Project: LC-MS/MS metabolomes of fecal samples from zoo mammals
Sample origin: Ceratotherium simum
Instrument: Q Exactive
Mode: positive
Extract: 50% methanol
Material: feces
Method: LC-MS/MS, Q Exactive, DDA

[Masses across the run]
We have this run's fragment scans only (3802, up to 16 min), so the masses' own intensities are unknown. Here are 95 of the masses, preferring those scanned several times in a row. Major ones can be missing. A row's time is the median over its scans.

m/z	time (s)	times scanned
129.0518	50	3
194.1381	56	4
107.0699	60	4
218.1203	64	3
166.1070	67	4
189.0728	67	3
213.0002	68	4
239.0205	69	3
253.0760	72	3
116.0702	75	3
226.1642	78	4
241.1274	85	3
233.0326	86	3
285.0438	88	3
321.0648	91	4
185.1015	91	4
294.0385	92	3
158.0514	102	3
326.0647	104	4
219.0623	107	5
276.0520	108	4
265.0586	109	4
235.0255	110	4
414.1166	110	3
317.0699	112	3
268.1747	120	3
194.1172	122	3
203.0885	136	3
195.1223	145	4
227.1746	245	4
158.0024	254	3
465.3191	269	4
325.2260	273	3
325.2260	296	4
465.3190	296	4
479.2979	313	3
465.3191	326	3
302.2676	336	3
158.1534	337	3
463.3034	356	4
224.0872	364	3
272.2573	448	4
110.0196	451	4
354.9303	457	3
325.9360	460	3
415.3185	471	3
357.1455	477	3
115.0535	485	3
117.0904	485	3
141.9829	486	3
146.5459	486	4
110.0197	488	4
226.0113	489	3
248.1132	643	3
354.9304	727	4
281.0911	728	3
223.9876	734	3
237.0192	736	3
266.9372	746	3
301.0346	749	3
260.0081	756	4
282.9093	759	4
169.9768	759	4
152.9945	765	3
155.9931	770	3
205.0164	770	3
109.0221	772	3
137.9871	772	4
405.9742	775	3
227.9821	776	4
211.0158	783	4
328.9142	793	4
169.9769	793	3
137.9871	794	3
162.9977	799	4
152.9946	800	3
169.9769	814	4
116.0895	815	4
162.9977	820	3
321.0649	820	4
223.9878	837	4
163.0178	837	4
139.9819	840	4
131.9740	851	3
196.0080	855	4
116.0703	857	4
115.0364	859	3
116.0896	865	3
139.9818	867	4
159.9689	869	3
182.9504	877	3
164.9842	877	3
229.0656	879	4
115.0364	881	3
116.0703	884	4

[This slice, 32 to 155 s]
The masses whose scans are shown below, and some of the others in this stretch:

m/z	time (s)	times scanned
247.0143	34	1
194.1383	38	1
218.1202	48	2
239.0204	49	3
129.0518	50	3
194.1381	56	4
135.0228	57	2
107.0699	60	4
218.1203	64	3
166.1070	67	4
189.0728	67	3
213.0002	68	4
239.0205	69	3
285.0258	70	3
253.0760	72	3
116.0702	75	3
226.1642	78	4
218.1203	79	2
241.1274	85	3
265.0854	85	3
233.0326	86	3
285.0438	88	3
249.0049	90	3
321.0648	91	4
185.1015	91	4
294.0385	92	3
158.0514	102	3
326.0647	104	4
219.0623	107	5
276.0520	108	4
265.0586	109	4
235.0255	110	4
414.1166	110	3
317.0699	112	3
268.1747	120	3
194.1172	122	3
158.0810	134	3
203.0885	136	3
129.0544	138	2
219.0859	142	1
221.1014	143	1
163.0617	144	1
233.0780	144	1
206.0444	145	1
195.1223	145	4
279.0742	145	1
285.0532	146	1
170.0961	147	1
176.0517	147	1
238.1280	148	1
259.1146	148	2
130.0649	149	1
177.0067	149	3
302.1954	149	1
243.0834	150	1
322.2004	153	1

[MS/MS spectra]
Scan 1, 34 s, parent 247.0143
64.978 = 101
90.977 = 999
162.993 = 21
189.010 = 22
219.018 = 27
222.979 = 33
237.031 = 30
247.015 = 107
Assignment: Reads as inorganic or metal-containing ion. Confidence 0.65.

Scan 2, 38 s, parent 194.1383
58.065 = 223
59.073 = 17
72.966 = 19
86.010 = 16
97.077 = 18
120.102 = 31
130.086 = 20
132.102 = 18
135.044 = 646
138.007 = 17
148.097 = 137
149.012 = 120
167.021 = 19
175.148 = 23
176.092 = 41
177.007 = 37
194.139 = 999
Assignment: Best ion formula, uncertain: C8H20NO4+. A better scan would help confirm this.

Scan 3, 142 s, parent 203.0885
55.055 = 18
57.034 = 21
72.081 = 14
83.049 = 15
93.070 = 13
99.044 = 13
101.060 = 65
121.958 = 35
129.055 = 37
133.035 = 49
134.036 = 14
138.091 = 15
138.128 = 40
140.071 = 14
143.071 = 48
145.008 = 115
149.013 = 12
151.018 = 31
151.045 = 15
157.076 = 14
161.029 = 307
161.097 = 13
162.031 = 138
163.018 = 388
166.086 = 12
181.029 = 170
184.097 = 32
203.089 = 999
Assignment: Best ion formula, uncertain: C7H16NaO5+. This ion alone may not settle the call. Some main peaks are unassigned, so the spectrum may be mixed.

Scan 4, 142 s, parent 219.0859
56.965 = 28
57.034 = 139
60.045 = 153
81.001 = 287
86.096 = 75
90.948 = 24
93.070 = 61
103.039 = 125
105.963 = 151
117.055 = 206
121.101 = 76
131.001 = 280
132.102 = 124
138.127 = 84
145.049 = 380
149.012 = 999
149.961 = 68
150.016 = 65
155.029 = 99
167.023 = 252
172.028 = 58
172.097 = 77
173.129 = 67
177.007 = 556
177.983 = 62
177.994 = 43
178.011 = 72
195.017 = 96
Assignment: Mass differences fit C6H10O5 to 57.034. Low-mass fragments fit 145.049 C6H9O4+, 121.101 C9H13+, 117.055 C5H9O3+, 103.039 C4H7O3+, 60.045 C2H6NO+, 57.034 C3H5O+.

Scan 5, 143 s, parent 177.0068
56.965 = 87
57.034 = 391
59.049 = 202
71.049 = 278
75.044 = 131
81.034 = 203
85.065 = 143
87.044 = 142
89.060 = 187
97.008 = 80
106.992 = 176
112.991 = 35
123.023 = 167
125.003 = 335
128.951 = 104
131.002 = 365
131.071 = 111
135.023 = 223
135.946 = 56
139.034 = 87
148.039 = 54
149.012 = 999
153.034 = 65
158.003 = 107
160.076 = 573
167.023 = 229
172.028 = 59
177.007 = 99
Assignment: Likely calcium adduct ion: CaC5H8NO2Na+. Confidence 0.77.

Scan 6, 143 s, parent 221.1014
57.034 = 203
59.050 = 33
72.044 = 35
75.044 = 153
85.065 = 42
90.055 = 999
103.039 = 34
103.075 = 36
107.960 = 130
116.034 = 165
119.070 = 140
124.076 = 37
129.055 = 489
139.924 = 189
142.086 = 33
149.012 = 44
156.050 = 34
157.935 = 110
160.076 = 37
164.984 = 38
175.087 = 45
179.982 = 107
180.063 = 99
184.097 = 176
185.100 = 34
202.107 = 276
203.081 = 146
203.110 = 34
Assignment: Best ion formula, uncertain: C9H17O6+. A better scan would help confirm this. Some main peaks are unassigned, so the spectrum may be mixed.

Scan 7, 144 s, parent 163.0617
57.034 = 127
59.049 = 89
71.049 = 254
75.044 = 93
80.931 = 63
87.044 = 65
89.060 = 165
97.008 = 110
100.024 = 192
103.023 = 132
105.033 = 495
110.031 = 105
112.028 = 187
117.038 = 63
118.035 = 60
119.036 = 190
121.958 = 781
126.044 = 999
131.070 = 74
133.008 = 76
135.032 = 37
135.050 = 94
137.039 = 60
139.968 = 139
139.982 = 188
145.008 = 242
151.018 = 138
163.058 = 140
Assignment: Low-mass fragments fit 131.070 C6H11O3+, 89.060 C4H9O2+, 87.044 C4H7O2+, 75.044 C3H7O2+, 71.049 C4H7O+, 59.049 C3H7O+, 57.034 C3H5O+. Possible markers: 89.060 (polyethylene glycol unit).

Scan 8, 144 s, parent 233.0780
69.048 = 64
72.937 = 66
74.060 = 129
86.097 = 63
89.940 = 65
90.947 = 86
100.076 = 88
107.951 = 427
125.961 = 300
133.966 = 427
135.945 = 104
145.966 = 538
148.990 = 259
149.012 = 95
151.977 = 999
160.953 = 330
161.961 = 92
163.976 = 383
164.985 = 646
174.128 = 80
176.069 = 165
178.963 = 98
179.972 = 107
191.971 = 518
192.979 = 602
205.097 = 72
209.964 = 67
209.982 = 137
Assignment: Reads as inorganic or metal-containing ion. Confidence 0.80.

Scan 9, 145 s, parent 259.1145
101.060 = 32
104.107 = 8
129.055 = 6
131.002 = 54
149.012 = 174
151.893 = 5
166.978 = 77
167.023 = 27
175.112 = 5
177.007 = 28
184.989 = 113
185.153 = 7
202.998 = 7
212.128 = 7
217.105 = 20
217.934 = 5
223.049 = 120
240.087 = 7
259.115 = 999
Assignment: Best ion formula, uncertain: C10H20NaO6+. This ion alone may not settle the call.

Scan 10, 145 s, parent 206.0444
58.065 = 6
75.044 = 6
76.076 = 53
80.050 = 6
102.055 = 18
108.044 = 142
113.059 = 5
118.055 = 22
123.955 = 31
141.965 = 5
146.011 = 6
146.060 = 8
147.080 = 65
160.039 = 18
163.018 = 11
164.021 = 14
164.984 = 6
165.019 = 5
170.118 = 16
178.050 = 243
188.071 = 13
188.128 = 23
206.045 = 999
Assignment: Likely formula C10H7NO4 ([M+H]+, ion C10H8NO4+). Confidence 0.79.
Peaks:
m/z 206.045 C10H8NO4+ precursor
m/z 178.050 C9H8NO3+ (loss of CO)
m/z 160.039 C9H6NO2+ (loss of CH2O2)
m/z 108.044 C6H6NO+ (loss of C4H2O3)

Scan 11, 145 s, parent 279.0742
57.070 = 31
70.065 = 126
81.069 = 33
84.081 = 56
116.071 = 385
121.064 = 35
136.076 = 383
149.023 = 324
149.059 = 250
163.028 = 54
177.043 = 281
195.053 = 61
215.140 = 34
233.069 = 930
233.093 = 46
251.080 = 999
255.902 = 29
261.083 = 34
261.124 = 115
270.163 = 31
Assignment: Mass differences fit CO to 251.080, CH2O2 to 233.069. Low-mass fragments fit 136.076 C8H10NO+, 116.071 C5H10NO2+, 84.081 C5H10N+, 70.065 C4H8N+. Possible markers: 136.076 (tyrosine immonium).

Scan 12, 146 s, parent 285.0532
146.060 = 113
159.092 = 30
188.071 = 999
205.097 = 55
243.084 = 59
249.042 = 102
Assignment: Likely 3-(1H-indol-3-yl)-2-(sulfoamino)propanoic acid, O=C(O)C(Cc1c[nH]c2ccccc12)NS(=O)(=O)O (C11H12N2O5S, [M+H]+). Confidence 0.72.
Peaks:
m/z 205.097 C11H13N2O2+ from *NC(Cc1c[nH]c2ccccc12)C(=O)O
m/z 188.071 C11H10NO2+ from *C(Cc1c[nH]c2ccccc12)C(=O)O
m/z 146.060 C9H8NO+
Possible structures for C11H12N2O5S [M+H]+ (probability):
3-(1H-indol-3-yl)-2-(sulfoamino)propanoic acid, O=C(O)C(Cc1c[nH]c2ccccc12)NS(=O)(=O)O 0.72
something else 0.28

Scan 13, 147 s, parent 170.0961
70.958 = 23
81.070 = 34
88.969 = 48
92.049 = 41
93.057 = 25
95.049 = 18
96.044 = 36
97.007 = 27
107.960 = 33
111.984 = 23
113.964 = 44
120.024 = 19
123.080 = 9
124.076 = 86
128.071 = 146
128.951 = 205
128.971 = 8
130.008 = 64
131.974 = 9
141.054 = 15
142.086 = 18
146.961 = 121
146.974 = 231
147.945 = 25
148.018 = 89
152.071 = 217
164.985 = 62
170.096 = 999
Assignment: Best ion formula, uncertain: C12H12N+.

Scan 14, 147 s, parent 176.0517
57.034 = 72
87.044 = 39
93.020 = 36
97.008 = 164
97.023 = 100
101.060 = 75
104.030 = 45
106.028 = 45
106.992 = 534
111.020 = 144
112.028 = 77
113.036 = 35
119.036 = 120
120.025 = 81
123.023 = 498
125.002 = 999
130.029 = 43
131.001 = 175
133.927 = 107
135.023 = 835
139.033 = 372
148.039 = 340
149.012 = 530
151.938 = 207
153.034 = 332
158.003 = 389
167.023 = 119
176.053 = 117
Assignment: Low-mass fragments fit 101.060 C5H9O2+.

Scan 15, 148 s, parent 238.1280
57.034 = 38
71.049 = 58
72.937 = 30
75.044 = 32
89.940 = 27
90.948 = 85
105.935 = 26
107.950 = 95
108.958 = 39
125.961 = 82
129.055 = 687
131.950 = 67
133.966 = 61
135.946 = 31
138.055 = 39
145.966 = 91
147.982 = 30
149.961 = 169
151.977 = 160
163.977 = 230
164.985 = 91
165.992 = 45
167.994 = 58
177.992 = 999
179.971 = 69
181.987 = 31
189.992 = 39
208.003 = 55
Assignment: Best ion formula, uncertain: C9H20NO6+. This ion alone may not settle the call. Some main peaks are unassigned, so the spectrum may be mixed.

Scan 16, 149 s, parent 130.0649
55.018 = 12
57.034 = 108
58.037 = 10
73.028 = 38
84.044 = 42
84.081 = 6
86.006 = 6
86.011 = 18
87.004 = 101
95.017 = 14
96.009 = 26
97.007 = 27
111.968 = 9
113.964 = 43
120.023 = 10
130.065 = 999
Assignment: Best ion formula, uncertain: C9H8N+. The call may need more than this one scan.

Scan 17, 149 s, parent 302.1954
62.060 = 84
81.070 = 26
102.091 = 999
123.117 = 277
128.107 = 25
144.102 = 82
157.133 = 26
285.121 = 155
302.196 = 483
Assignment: [M+H]+ of C15H27NO5; best candidate, uncertain: CC1(C)CC(OC(=O)CCC(=O)O)CC(C)(C)N1CCO. Confidence 0.62.
Peaks:
m/z 302.196 C15H28NO5+ precursor
m/z 144.102 C7H14NO2+
m/z 123.117 C9H15+
m/z 102.091 C5H12NO+
m/z 62.060 C2H8NO+
Possible structures for C15H27NO5 [M+H]+ (probability):
CC1(C)CC(OC(=O)CCC(=O)O)CC(C)(C)N1CCO 0.62
CC1(C)CC(O)CC(C)(C)N1CCOC(=O)CCC(=O)O 0.05
CCON1C(C)(C)CC(OC(=O)CCC(=O)O)CC1(C)C 0.04
CC(O)N1C(C)(C)CC(OC(=O)CCC(=O)O)CC1(C)C 0.03
something else 0.26

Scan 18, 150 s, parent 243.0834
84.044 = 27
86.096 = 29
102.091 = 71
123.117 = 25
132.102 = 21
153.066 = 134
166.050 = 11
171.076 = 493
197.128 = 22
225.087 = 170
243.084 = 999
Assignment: Best ion formula, uncertain: C9H16NaO6+. This ion alone may not settle the call.

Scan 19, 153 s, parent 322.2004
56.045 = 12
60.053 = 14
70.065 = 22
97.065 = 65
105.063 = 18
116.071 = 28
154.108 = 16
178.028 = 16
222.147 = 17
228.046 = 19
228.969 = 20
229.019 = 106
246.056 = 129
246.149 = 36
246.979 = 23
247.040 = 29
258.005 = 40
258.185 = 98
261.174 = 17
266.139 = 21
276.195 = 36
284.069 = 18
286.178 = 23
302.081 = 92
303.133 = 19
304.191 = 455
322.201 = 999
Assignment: Likely formula C18H27NO4 ([M+H]+, ion C18H28NO4+). Confidence 0.82.
Peaks:
m/z 322.201 C18H28NO4+ precursor
m/z 304.191 C18H26NO3+ (loss of H2O)
m/z 276.195 C17H26NO2+ (loss of CH2O2)
m/z 266.139 C14H20NO4+ (loss of C4H8)
m/z 258.185 C17H24NO+ (loss of CH2O2 + H2O)
m/z 246.149 C15H20NO2+ (loss of C3H8O2)
m/z 116.071 C5H10NO2+
m/z 97.065 C6H9O+
m/z 70.065 C4H8N+
Possible structures for C18H27NO4 [M+H]+ (probability):
4-(10-carboxydecylamino)benzoic acid, O=C(O)CCCCCCCCCCNc1ccc(C(=O)O)cc1 0.14
something else 0.86

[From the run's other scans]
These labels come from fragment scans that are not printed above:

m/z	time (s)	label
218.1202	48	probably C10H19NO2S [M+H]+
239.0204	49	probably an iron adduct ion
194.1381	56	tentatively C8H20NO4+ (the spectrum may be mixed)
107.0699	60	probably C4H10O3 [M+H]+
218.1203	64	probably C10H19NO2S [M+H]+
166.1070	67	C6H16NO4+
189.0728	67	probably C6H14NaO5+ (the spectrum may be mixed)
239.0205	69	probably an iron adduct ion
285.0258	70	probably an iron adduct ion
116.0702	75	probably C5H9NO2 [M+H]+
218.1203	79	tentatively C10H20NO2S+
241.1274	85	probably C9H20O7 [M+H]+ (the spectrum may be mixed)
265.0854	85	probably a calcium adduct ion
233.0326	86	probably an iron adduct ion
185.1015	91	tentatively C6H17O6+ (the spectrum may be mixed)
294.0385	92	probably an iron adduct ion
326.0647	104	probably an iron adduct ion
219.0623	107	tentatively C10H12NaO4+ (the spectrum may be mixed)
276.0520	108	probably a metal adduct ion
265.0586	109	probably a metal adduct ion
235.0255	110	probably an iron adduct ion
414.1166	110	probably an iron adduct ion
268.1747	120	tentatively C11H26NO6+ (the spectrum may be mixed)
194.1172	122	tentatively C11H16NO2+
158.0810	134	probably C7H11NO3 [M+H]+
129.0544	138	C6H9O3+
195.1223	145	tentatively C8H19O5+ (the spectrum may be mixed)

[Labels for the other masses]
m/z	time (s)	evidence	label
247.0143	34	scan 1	probably an inorganic or metal-containing ion
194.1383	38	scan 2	tentatively C8H20NO4+
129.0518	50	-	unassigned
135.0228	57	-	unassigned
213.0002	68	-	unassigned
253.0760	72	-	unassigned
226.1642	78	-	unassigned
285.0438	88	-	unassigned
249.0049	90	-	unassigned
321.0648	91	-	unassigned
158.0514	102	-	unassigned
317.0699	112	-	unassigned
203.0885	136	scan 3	tentatively C7H16NaO5+ (the spectrum may be mixed)
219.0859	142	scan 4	unassigned
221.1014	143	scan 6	tentatively C9H17O6+ (the spectrum may be mixed)
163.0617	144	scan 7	unassigned
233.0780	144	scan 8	probably an inorganic or metal-containing ion
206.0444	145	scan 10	probably C10H7NO4 [M+H]+
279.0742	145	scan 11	unassigned
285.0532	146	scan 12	likely 3-(1H-indol-3-yl)-2-(sulfoamino)propanoic acid, C11H12N2O5S [M+H]+
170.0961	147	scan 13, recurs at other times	tentatively C12H12N+ (perhaps background, or a peak's tail)
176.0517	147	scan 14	unassigned
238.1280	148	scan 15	tentatively C9H20NO6+ (the spectrum may be mixed)
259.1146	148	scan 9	tentatively C10H20NaO6+
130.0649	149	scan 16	tentatively C9H8N+
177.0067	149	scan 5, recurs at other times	probably a calcium adduct ion (perhaps background, or a peak's tail)
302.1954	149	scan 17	tentatively CC1(C)CC(OC(=O)CCC(=O)O)CC(C)(C)N1CCO, C15H27NO5 [M+H]+, usually a lab contaminant
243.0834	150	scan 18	tentatively C9H16NaO6+
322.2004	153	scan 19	probably C18H27NO4 [M+H]+